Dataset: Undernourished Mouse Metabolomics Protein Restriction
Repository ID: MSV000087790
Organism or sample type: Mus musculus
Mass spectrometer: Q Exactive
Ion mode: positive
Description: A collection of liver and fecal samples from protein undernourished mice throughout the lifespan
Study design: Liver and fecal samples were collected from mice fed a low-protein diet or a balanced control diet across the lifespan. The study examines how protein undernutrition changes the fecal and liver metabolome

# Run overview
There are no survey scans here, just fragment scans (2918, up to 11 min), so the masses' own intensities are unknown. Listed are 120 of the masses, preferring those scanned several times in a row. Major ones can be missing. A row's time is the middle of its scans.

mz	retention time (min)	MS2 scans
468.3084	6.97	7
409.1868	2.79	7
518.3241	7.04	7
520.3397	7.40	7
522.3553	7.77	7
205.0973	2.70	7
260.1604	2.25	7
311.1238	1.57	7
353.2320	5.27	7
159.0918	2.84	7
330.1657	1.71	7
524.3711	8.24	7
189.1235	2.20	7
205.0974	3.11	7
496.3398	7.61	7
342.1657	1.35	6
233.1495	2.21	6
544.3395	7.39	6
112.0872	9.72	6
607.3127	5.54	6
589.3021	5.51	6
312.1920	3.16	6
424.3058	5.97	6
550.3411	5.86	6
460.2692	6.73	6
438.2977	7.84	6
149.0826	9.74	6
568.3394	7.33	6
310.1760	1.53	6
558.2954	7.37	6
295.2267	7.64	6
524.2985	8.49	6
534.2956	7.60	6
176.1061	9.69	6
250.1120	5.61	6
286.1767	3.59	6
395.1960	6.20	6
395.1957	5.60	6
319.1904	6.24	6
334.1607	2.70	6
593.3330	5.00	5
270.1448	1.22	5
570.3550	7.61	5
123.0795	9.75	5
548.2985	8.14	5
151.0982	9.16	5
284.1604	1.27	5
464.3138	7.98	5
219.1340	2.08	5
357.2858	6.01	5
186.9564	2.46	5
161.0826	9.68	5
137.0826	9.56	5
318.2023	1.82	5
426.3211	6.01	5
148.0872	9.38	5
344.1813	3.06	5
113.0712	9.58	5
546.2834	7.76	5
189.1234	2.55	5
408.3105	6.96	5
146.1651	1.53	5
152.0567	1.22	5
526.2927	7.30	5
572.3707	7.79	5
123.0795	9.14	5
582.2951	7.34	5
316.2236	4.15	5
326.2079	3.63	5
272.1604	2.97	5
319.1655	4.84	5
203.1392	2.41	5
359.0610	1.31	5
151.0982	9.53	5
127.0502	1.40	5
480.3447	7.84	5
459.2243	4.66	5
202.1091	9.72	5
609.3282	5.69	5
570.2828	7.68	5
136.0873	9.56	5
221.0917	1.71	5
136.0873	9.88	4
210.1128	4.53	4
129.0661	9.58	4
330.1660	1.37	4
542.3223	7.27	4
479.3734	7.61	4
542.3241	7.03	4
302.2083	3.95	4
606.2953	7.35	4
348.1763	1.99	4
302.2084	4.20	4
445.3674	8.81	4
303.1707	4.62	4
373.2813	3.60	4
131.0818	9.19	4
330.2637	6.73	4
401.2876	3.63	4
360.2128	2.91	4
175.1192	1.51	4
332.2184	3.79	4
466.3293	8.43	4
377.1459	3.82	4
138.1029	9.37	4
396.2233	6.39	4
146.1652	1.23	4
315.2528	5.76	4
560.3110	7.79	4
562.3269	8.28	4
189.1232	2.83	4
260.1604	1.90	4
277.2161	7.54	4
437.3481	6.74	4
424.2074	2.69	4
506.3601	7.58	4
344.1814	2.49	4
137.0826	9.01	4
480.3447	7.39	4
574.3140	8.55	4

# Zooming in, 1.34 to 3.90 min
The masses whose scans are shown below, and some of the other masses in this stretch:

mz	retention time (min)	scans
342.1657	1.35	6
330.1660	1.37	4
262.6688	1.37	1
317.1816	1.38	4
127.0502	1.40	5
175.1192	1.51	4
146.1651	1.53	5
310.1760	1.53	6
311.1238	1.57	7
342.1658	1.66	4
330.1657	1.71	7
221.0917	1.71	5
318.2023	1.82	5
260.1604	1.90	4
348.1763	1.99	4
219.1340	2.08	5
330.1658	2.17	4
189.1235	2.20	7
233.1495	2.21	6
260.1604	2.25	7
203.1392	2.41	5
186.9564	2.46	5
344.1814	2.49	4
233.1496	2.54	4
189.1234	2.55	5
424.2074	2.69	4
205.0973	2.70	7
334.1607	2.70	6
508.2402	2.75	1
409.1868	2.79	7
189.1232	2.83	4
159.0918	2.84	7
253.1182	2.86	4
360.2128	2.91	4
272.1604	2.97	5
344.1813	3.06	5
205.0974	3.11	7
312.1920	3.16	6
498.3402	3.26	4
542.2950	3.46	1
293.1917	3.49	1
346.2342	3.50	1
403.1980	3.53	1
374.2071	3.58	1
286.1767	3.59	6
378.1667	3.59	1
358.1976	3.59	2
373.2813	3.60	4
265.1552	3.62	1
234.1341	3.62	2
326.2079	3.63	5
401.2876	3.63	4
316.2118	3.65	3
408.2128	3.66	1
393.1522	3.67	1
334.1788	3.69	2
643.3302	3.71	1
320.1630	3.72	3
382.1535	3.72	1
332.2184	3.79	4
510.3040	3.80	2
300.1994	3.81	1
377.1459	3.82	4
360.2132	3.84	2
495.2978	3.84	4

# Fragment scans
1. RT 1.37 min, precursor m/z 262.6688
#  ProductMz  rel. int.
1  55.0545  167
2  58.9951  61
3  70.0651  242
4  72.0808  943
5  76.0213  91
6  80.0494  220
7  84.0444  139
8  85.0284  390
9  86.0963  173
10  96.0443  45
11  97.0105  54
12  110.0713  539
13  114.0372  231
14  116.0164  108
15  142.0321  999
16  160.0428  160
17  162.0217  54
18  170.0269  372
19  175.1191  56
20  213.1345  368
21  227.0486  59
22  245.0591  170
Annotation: By mass alone: 55.0545 C4H7+.

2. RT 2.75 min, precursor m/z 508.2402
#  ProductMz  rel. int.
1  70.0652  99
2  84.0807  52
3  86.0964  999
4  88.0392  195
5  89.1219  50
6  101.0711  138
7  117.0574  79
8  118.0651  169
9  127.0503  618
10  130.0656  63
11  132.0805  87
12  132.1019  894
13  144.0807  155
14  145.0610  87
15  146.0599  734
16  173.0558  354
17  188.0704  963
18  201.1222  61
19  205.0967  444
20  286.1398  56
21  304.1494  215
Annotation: Tentative formulas, best first: C23H34N5O8+ 0.12. By mass alone: 173.0558 C6H9N2O4+, 145.0610 C5H9N2O3+, 144.0807 C10H10N+, 132.1019 C6H14NO2+, 132.0805 C9H10N+, 130.0656 C9H8N+, 127.0503 C5H7N2O2+, 118.0651 C8H8N+, 101.0711 C4H9N2O+, 88.0392 C3H6NO2+, 86.0964 C5H12N+, 84.0807 C5H10N+, 70.0652 C4H8N+. Commonly read as 86.0964 (leucine or isoleucine immonium), though other structures fit.

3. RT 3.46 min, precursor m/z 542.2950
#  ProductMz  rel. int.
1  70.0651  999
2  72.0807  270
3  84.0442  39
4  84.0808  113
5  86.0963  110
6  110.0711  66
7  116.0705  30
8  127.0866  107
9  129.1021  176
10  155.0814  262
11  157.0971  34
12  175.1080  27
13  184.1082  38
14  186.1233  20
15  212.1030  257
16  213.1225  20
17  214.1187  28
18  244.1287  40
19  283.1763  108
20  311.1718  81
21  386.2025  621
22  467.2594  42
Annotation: By mass alone: 155.0814 C7H11N2O2+, 129.1021 C6H13N2O+, 127.0866 C6H11N2O+, 110.0711 C5H8N3+, 86.0963 C5H12N+, 84.0808 C5H10N+, 72.0807 C4H10N+, 70.0651 C4H8N+. Commonly read as 70.0651 (proline immonium), though other structures fit.

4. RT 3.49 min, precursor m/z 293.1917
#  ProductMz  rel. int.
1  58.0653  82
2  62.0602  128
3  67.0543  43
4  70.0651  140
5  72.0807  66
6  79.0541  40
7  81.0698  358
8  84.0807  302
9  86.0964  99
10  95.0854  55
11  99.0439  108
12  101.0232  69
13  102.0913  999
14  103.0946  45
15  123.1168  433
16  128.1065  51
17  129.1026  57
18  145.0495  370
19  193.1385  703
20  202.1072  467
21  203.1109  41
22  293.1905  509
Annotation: By mass alone: 123.1168 C9H15+, 95.0854 C7H11+, 86.0964 C5H12N+, 84.0807 C5H10N+, 81.0698 C6H9+, 72.0807 C4H10N+, 70.0651 C4H8N+, 62.0602 C2H8NO+, 58.0653 C3H8N+. Commonly read as 84.0807 (lysine or pipecolate immonium), though other structures fit.

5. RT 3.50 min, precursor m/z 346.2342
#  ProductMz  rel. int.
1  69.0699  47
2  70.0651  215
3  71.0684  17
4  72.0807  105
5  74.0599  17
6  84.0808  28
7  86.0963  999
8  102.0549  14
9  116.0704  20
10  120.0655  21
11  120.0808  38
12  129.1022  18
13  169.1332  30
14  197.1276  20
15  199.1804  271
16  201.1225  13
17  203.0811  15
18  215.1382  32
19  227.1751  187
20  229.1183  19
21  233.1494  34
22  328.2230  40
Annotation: [M+H]+ of C16H31N3O5; a weak lead is Leu-Leu-Thr, CC(C)CC(N)C(=O)NC(CC(C)C)C(=O)NC(C(=O)O)C(C)O or something close to it. Likely class: Polypeptides.
Assigned peaks: 69.0699 C5H9+; 70.0651 C4H8N+; 72.0807 C4H10N+; 86.0963 C5H12N+; 199.1804 C11H23N2O+; 227.1751 C12H23N2O2+

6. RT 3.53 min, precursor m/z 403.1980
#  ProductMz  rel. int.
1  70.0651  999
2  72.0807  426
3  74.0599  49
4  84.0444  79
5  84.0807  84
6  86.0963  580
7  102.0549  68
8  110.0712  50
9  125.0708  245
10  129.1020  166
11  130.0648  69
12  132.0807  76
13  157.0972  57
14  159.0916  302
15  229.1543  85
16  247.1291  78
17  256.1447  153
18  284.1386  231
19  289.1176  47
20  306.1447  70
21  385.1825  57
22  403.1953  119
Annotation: Likely CC(O)C(NC(=O)C(Cc1c[nH]c2ccccc12)NC(=O)C1CCCN1)C(=O)O or a close isomer (C20H26N4O5, [M+H]+). Likely class: Carboxylic acids and derivatives.
Assigned peaks: 70.0651 C4H8N+; 72.0807 C4H10N+; 74.0599 C3H8NO+; 84.0444 C4H6NO+; 84.0807 C5H10N+; 86.0963 C5H12N+; 102.0549 C4H8NO2+; 110.0712 C5H8N3+; 125.0708 C6H9N2O+; 129.1020 C6H13N2O+; 130.0648 C9H8N+; 132.0807 C9H10N+; 157.0972 C7H13N2O2+; 159.0916 C10H11N2+; 229.1543 C11H21N2O3+; 247.1291 C10H19N2O5+; 256.1447 C15H18N3O+; 284.1386 C16H18N3O2+; 289.1176 C15H17N2O4+; 306.1447 C15H20N3O4+ (C5H7NO lost); 403.1953 C20H27N4O5+ precursor

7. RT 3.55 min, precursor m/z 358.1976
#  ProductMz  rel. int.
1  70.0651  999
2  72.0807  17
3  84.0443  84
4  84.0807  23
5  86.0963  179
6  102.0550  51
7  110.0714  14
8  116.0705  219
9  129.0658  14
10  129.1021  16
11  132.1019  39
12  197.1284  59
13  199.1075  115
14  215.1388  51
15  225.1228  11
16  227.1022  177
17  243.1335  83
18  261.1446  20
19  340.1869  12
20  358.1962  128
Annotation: Ion C16H28N3O6+, likely [M+H]+ of C16H27N3O6; structure open. Likely class: Carboxylic acids and derivatives.
Assigned peaks: 70.0651 C4H8N+; 84.0443 C4H6NO+; 86.0963 C5H12N+; 102.0550 C4H8NO2+; 116.0705 C5H10NO2+; 197.1284 C10H17N2O2+; 199.1075 C9H15N2O3+; 215.1388 C10H19N2O3+; 227.1022 C10H15N2O4+; 243.1335 C11H19N2O4+; 358.1962 C16H28N3O6+ precursor
Candidates for C16H27N3O6 [M+H]+, with the chance of each: Glu-Leu-Pro, CC(C)CC(NC(=O)C(N)CCC(=O)O)C(=O)N1CCCC1C(=O)O, p=0.09; Ile-Glu-Pro, CCC(C)C(N)C(=O)NC(CCC(=O)O)C(=O)N1CCCC1C(=O)O, p=0.05; Leu-Glu-Pro, CC(C)CC(N)C(=O)NC(CCC(=O)O)C(=O)N1CCCC1C(=O)O, p=0.04; Glu-Ile-Pro, CCC(C)C(NC(=O)C(N)CCC(=O)O)C(=O)N1CCCC1C(=O)O, p=0.03; none of these, p=0.79

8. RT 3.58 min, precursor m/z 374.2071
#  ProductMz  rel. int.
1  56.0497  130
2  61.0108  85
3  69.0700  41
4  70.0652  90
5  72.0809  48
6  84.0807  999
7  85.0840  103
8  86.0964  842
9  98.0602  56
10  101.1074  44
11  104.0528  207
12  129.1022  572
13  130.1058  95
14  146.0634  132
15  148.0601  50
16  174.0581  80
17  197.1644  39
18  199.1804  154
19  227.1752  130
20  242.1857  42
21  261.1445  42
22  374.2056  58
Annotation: Best ion formula, uncertain: C20H28N3O4+. This ion alone may not settle the call.
Assigned peaks: 56.0497 C3H6N+; 69.0700 C5H9+; 70.0652 C4H8N+; 72.0809 C4H10N+; 84.0807 C5H10N+; 86.0964 C5H12N+; 98.0602 C5H8NO+; 101.1074 C5H13N2+; 129.1022 C6H13N2O+; 148.0601 C5H10NO4+; 199.1804 C11H23N2O+; 227.1752 C12H23N2O2+; 242.1857 C12H24N3O2+; 374.2056 C20H28N3O4+ precursor

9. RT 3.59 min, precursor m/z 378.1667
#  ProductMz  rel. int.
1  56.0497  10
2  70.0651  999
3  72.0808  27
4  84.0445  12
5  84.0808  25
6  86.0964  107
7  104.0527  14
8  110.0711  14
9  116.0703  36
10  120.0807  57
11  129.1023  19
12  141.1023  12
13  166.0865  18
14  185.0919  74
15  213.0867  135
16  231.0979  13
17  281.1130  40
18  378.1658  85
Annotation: Likely Pro-Asp-Phe, O=C(O)CC(NC(=O)C1CCCN1)C(=O)NC(Cc1ccccc1)C(=O)O or a close isomer (C18H23N3O6, [M+H]+).
Assigned peaks: 70.0651 C4H8N+; 86.0964 C5H12N+; 120.0807 C8H10N+; 185.0919 C8H13N2O3+; 213.0867 C9H13N2O4+; 281.1130 C13H17N2O5+ (C5H7NO lost); 378.1658 C18H24N3O6+ precursor

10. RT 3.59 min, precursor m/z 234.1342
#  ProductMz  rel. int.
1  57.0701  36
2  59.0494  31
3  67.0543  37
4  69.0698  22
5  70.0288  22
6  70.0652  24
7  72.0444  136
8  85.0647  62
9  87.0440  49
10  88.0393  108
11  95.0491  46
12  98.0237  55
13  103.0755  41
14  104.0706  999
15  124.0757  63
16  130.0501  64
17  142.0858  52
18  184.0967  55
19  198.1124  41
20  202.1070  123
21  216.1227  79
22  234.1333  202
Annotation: Tentatively Methyl pantothenate, COC(=O)CCNC(=O)C(O)C(C)(C)CO (C10H19NO5, [M+H]+). Likely class: Carboxylic acids and derivatives.
Assigned peaks: 72.0444 C3H6NO+; 85.0647 C5H9O+; 87.0440 C4H7O2+; 88.0393 C3H6NO2+; 95.0491 C6H7O+; 98.0237 C4H4NO2+; 103.0755 C5H11O2+; 104.0706 C4H10NO2+; 124.0757 C7H10NO+; 130.0501 C5H8NO3+; 142.0858 C7H12NO2+ (C3H8O3 lost); 184.0967 C9H14NO3+; 198.1124 C10H16NO3+ (2 H2O lost); 202.1070 C9H16NO4+ (CH4O lost); 216.1227 C10H18NO4+ (H2O lost); 234.1333 C10H20NO5+ precursor
Candidates for C10H19NO5 [M+H]+, with the chance of each: Methyl pantothenate, COC(=O)CCNC(=O)C(O)C(C)(C)CO, p=0.65; none of these, p=0.35

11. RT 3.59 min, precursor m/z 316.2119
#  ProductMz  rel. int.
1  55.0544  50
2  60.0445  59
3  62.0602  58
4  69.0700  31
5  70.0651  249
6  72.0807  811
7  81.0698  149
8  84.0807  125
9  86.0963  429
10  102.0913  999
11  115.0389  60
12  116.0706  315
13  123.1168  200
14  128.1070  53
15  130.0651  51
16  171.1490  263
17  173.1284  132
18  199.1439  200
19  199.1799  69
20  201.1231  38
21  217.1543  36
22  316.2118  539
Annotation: Ion C16H30NO5+, likely [M+H]+ of C16H29NO5; structure open.
Assigned peaks: 55.0544 C4H7+; 60.0445 C2H6NO+; 62.0602 C2H8NO+; 70.0651 C4H8N+; 72.0807 C4H10N+; 81.0698 C6H9+; 84.0807 C5H10N+; 86.0963 C5H12N+; 102.0913 C5H12NO+; 115.0389 C5H7O3+; 116.0706 C5H10NO2+; 123.1168 C9H15+; 128.1070 C7H14NO+; 130.0651 C9H8N+; 316.2118 C16H30NO5+ precursor
Candidates for C16H29NO5 [M+H]+, with the chance of each: COC(=O)CCC(=O)OCCN1C(C)(C)CC(O)CC1(C)C, p=0.10; CC1(C)CC(OC(=O)CCCC(=O)O)CC(C)(C)N1CCO (in silico), p=0.04; COC(=O)CCC(=O)OC1CC(C)(C)N(CCO)C(C)(C)C1 (in silico), p=0.04; none of these, p=0.82

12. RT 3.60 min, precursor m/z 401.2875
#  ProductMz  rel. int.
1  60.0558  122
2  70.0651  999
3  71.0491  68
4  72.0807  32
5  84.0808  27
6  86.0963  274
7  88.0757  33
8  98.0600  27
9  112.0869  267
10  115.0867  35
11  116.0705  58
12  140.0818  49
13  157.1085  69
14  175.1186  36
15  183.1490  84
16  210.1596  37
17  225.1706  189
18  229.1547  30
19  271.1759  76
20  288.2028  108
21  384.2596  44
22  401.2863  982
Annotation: [M+H]+ of C18H36N6O4; a weak lead is Arg-Ile-Ile, CCC(C)C(NC(=O)C(NC(=O)C(N)CCCN=C(N)N)C(C)CC)C(=O)O or something close to it. Likely class: Polypeptides.
Assigned peaks: 70.0651 C4H8N+; 71.0491 C4H7O+; 86.0963 C5H12N+; 112.0869 C5H10N3+; 116.0705 C5H10NO2+; 140.0818 C6H10N3O+; 157.1085 C6H13N4O+; 183.1490 C10H19N2O+; 225.1706 C11H21N4O+; 271.1759 C12H23N4O3+; 288.2028 C12H26N5O3+; 384.2596 C18H34N5O4+ (NH3 lost); 401.2863 C18H37N6O4+ precursor
Candidates for C18H36N6O4 [M+H]+, with the chance of each: Arg-Ile-Ile, CCC(C)C(NC(=O)C(NC(=O)C(N)CCCN=C(N)N)C(C)CC)C(=O)O, p=0.11; Arg-Leu-Leu, CC(C)CC(NC(=O)C(CC(C)C)NC(=O)C(N)CCCN=C(N)N)C(=O)O, p=0.05; Arg-Leu-Ile, CCC(C)C(NC(=O)C(CC(C)C)NC(=O)C(N)CCCN=C(N)N)C(=O)O, p=0.04; none of these, p=0.80

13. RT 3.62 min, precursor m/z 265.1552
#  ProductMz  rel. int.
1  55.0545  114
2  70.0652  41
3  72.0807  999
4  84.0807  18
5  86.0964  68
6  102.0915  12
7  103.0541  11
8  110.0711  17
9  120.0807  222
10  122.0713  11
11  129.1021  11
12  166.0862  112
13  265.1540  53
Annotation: Likely Valylphenylalanine, CC(C)C(N)C(=O)NC(Cc1ccccc1)C(=O)O or a close isomer (C14H20N2O3, [M+H]+). Likely class: Carboxylic acids and derivatives.
Assigned peaks: 55.0545 C4H7+; 70.0652 C4H8N+; 72.0807 C4H10N+; 86.0964 C5H12N+; 120.0807 C8H10N+; 166.0862 C9H12NO2+ (C5H9NO lost); 265.1540 C14H21N2O3+ precursor

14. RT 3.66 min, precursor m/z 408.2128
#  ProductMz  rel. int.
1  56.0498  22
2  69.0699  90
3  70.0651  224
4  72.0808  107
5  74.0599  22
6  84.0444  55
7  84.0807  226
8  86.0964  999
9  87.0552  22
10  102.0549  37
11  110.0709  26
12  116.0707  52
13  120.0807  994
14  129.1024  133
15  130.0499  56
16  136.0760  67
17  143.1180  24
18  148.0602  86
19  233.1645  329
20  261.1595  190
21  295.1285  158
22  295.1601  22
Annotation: Ion C20H30N3O6+, likely [M+H]+ of C20H29N3O6; structure open. Likely class: Polypeptides.
Assigned peaks: 69.0699 C5H9+; 70.0651 C4H8N+; 72.0808 C4H10N+; 84.0444 C4H6NO+; 84.0807 C5H10N+; 86.0964 C5H12N+; 116.0707 C5H10NO2+; 120.0807 C8H10N+; 129.1024 C6H13N2O+; 130.0499 C5H8NO3+; 136.0760 C8H10NO+; 148.0602 C5H10NO4+; 233.1645 C14H21N2O+; 261.1595 C15H21N2O2+; 295.1285 C14H19N2O5+
Candidates for C20H29N3O6 [M+H]+, with the chance of each: Leu-Phe-Glu, CC(C)CC(N)C(=O)NC(Cc1ccccc1)C(=O)NC(CCC(=O)O)C(=O)O, p=0.28; Ile-Phe-Glu, CCC(C)C(N)C(=O)NC(Cc1ccccc1)C(=O)NC(CCC(=O)O)C(=O)O, p=0.17; none of these, p=0.55

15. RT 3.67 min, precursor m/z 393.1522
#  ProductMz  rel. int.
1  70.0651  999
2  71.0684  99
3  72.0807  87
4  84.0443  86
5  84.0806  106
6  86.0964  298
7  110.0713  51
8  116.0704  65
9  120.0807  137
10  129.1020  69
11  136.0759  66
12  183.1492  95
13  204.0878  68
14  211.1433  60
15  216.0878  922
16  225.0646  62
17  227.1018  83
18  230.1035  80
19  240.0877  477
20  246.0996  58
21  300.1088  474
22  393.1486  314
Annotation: Tentatively COC(=O)NC(C(=O)OC)C(O)Cc1c(C)nc2n(C)c3nc[nH]c3c(=O)n12 (C16H20N6O6, [M+H]+). Likely class: Carboxylic acids and derivatives.
Assigned peaks: 70.0651 C4H8N+; 72.0807 C4H10N+; 84.0443 C4H6NO+; 84.0806 C5H10N+; 86.0964 C5H12N+; 110.0713 C5H8N3+; 116.0704 C5H10NO2+; 120.0807 C8H10N+; 129.1020 C6H13N2O+; 136.0759 C8H10NO+; 204.0878 C9H10N5O+; 216.0878 C10H10N5O+; 227.1018 C10H15N2O4+; 230.1035 C11H12N5O+; 240.0877 C12H10N5O+; 300.1088 C14H14N5O3+ (C2H7NO3 lost); 393.1486 C16H21N6O6+ precursor
Candidates for C16H20N6O6 [M+H]+, with the chance of each: COC(=O)NC(C(=O)OC)C(O)Cc1c(C)nc2n(C)c3nc[nH]c3c(=O)n12, p=0.65; none of these, p=0.35

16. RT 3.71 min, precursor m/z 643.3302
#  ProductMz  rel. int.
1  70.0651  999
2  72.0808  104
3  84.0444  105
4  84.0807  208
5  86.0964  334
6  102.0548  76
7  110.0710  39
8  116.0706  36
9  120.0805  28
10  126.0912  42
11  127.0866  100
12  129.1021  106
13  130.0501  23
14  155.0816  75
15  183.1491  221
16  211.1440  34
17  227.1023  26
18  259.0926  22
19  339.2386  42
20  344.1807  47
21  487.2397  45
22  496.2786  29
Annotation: Ion C28H47N6O11+, likely [M+H]+ of C28H46N6O11; structure open. Likely class: Polypeptides. This scan alone may not settle the call.
Assigned peaks: 70.0651 C4H8N+; 72.0808 C4H10N+; 84.0444 C4H6NO+; 84.0807 C5H10N+; 86.0964 C5H12N+; 102.0548 C4H8NO2+; 126.0912 C7H12NO+; 127.0866 C6H11N2O+; 129.1021 C6H13N2O+; 155.0816 C7H11N2O2+; 183.1491 C10H19N2O+; 344.1807 C15H26N3O6+; 487.2397 C21H35N4O9+

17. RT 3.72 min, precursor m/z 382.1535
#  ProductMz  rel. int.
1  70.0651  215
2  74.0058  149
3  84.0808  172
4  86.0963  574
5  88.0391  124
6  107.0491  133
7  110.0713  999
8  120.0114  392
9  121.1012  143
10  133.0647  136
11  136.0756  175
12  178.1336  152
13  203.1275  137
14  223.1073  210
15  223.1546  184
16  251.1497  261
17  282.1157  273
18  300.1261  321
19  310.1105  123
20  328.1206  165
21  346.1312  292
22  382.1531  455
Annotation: Neutral losses: 2 H2O to 346.1312, 3 H2O to 328.1206. By mass alone: 136.0756 C8H10NO+, 121.1012 C9H13+, 110.0713 C5H8N3+, 107.0491 C7H7O+, 88.0391 C3H6NO2+, 86.0963 C5H12N+, 84.0808 C5H10N+, 70.0651 C4H8N+. Commonly read as 136.0756 (tyrosine immonium), 110.0713 (histidine immonium), 86.0963 (leucine or isoleucine immonium), though other structures fit.

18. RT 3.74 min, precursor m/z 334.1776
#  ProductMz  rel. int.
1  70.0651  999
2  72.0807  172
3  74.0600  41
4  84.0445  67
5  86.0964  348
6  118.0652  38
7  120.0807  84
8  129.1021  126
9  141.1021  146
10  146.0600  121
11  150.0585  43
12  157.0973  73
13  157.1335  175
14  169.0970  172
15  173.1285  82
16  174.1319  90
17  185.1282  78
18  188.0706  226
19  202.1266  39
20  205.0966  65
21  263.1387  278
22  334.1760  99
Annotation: Ion C17H24N3O4+, likely [M+H]+ of C17H23N3O4; structure open.
Assigned peaks: 70.0651 C4H8N+; 72.0807 C4H10N+; 74.0600 C3H8NO+; 84.0445 C4H6NO+; 86.0964 C5H12N+; 120.0807 C8H10N+; 129.1021 C6H13N2O+; 141.1021 C7H13N2O+; 146.0600 C9H8NO+; 157.0973 C7H13N2O2+; 157.1335 C8H17N2O+; 169.0970 C8H13N2O2+; 173.1285 C8H17N2O2+; 185.1282 C9H17N2O2+; 188.0706 C11H10NO2+; 205.0966 C11H13N2O2+; 263.1387 C14H19N2O3+ (C3H5NO lost); 334.1760 C17H24N3O4+ precursor

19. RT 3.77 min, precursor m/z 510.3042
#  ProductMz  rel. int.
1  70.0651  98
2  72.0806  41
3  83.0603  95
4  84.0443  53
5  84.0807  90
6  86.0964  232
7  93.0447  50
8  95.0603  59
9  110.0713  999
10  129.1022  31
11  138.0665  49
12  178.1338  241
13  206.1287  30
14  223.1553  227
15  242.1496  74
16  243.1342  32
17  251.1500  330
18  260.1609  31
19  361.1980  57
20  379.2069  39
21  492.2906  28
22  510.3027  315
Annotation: Ion C23H40N7O6+, likely [M+H]+ of C23H39N7O6; structure open.
Assigned peaks: 70.0651 C4H8N+; 72.0806 C4H10N+; 83.0603 C4H7N2+; 84.0443 C4H6NO+; 84.0807 C5H10N+; 86.0964 C5H12N+; 93.0447 C5H5N2+; 95.0603 C5H7N2+; 110.0713 C5H8N3+; 138.0665 C6H8N3O+; 178.1338 C10H16N3+; 223.1553 C11H19N4O+; 242.1496 C11H20N3O3+; 251.1500 C12H19N4O2+; 361.1980 C17H25N6O3+; 510.3027 C23H40N7O6+ precursor

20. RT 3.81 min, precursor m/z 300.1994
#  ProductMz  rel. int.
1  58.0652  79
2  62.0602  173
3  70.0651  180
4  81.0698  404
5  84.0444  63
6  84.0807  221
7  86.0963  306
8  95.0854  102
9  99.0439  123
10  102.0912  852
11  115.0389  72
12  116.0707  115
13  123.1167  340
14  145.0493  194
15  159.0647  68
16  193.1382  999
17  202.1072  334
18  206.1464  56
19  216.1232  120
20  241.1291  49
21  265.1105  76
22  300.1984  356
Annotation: By mass alone: 123.1167 C9H15+, 116.0707 C5H10NO2+, 102.0912 C5H12NO+, 99.0439 C5H7O2+, 95.0854 C7H11+, 86.0963 C5H12N+, 84.0807 C5H10N+, 84.0444 C4H6NO+, 81.0698 C6H9+, 70.0651 C4H8N+, 62.0602 C2H8NO+, 58.0652 C3H8N+. Commonly read as 86.0963 (leucine or isoleucine immonium), 84.0807 (lysine or pipecolate immonium), 70.0651 (proline immonium), though other structures fit.

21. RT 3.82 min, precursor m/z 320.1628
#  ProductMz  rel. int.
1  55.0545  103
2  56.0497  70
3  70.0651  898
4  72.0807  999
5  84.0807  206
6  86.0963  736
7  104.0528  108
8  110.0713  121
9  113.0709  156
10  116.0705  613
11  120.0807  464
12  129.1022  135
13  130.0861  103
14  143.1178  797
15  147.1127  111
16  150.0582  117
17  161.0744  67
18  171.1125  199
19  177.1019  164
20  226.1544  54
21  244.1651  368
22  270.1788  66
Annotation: Best ion formula, uncertain: C13H26N3O4S+.
Assigned peaks: 55.0545 C4H7+; 56.0497 C3H6N+; 70.0651 C4H8N+; 72.0807 C4H10N+; 84.0807 C5H10N+; 86.0963 C5H12N+; 104.0528 C4H10NS+; 110.0713 C5H8N3+; 113.0709 C5H9N2O+; 116.0705 C5H10NO2+; 120.0807 C8H10N+; 129.1022 C6H13N2O+; 130.0861 C6H12NO2+; 143.1178 C7H15N2O+; 147.1127 C6H15N2O2+; 150.0582 C5H12NO2S+; 161.0744 C6H13N2OS+; 171.1125 C8H15N2O2+; 177.1019 C10H13N2O+; 226.1544 C11H20N3O2+ (C2H6O2S lost); 244.1651 C11H22N3O3+ (C2H4OS lost)
Candidates for C13H25N3O4S [M+H]+, with the chance of each: Gly-Met-Ile, CCC(C)C(NC(=O)C(CCSC)NC(=O)CN)C(=O)O, p=0.12; none of these, p=0.88

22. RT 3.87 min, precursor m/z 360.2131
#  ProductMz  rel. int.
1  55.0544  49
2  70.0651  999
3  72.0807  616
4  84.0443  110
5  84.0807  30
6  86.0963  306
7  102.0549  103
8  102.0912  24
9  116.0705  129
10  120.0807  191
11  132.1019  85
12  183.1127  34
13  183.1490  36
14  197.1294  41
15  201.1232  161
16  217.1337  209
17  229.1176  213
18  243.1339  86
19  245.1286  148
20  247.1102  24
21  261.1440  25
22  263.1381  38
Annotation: [M+H]+ of C16H29N3O6; a weak lead is Val-Glu-Ile, CCC(C)C(NC(=O)C(CCC(=O)O)NC(=O)C(N)C(C)C)C(=O)O or something close to it.
Assigned peaks: 55.0544 C4H7+; 70.0651 C4H8N+; 72.0807 C4H10N+; 84.0443 C4H6NO+; 86.0963 C5H12N+; 102.0549 C4H8NO2+; 116.0705 C5H10NO2+; 120.0807 C8H10N+; 132.1019 C6H14NO2+; 201.1232 C9H17N2O3+; 217.1337 C13H17N2O+; 229.1176 C10H17N2O4+; 243.1339 C11H19N2O4+; 245.1286 C14H17N2O2+
Candidates for C16H29N3O6 [M+H]+, with the chance of each: Val-Glu-Ile, CCC(C)C(NC(=O)C(CCC(=O)O)NC(=O)C(N)C(C)C)C(=O)O, p=0.07; Val-Glu-Leu, CC(C)CC(NC(=O)C(CCC(=O)O)NC(=O)C(N)C(C)C)C(=O)O, p=0.06; none of these, p=0.87

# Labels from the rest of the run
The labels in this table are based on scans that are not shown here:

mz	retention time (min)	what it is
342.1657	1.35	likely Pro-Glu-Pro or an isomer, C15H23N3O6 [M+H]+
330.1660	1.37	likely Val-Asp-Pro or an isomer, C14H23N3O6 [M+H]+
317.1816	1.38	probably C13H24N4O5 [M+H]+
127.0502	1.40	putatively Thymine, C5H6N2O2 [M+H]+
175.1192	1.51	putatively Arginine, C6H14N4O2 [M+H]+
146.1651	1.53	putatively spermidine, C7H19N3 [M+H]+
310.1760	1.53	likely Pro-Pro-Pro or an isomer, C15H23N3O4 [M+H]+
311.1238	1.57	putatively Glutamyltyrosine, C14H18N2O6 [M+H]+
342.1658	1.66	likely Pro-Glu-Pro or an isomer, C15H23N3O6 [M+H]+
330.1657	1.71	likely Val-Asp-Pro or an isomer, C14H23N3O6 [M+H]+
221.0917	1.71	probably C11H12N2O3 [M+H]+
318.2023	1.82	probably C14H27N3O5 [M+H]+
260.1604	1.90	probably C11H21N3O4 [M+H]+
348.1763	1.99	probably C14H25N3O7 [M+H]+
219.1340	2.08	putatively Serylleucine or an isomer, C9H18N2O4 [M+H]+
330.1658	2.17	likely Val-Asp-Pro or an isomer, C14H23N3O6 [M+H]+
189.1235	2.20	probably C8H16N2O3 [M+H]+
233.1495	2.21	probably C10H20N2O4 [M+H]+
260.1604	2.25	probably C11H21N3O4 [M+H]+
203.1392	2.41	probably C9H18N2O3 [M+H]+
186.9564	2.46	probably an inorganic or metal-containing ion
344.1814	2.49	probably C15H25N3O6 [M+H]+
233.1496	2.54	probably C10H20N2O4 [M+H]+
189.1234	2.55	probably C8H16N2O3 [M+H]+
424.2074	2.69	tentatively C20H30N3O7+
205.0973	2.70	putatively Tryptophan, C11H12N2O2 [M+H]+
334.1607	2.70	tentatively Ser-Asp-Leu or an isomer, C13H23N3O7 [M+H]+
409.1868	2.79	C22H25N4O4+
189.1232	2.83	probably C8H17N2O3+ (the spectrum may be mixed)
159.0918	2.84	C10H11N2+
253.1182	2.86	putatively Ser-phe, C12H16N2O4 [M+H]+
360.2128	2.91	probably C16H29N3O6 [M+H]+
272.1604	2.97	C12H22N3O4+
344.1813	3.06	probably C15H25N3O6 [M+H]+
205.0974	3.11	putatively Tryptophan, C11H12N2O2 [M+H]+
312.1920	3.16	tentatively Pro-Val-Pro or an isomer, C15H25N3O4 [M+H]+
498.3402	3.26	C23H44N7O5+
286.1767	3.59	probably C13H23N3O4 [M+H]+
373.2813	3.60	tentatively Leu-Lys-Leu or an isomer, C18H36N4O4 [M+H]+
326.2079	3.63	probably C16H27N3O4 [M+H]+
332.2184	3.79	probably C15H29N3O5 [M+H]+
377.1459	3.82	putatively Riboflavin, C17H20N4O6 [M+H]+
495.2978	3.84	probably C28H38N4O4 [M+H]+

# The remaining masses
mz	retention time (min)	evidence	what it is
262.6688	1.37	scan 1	unknown
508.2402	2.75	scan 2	unknown
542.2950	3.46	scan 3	unknown
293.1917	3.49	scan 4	unknown
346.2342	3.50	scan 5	tentatively Leu-Leu-Thr or an isomer, C16H31N3O5 [M+H]+
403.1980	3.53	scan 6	likely CC(O)C(NC(=O)C(Cc1c[nH]c2ccccc12)NC(=O)C1CCCN1)C(=O)O or an isomer, C20H26N4O5 [M+H]+
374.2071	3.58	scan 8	tentatively C20H28N3O4+
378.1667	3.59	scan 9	likely Pro-Asp-Phe or an isomer, C18H23N3O6 [M+H]+
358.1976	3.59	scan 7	probably C16H27N3O6 [M+H]+
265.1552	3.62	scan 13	likely Valylphenylalanine or an isomer, C14H20N2O3 [M+H]+
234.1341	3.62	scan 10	tentatively Methyl pantothenate, C10H19NO5 [M+H]+
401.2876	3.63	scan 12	tentatively Arg-Ile-Ile or an isomer, C18H36N6O4 [M+H]+
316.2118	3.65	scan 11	probably C16H29NO5 [M+H]+
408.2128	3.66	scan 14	probably C20H29N3O6 [M+H]+
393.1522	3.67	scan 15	tentatively COC(=O)NC(C(=O)OC)C(O)Cc1c(C)nc2n(C)c3nc[nH]c3c(=O)n12, C16H20N6O6 [M+H]+
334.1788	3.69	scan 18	probably C17H23N3O4 [M+H]+
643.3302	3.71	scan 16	probably C28H46N6O11 [M+H]+
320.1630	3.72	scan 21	tentatively C13H26N3O4S+
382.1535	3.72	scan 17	unknown
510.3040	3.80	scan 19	probably C23H39N7O6 [M+H]+
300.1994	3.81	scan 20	unknown
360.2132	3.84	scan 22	tentatively Val-Glu-Ile or an isomer, C16H29N3O6 [M+H]+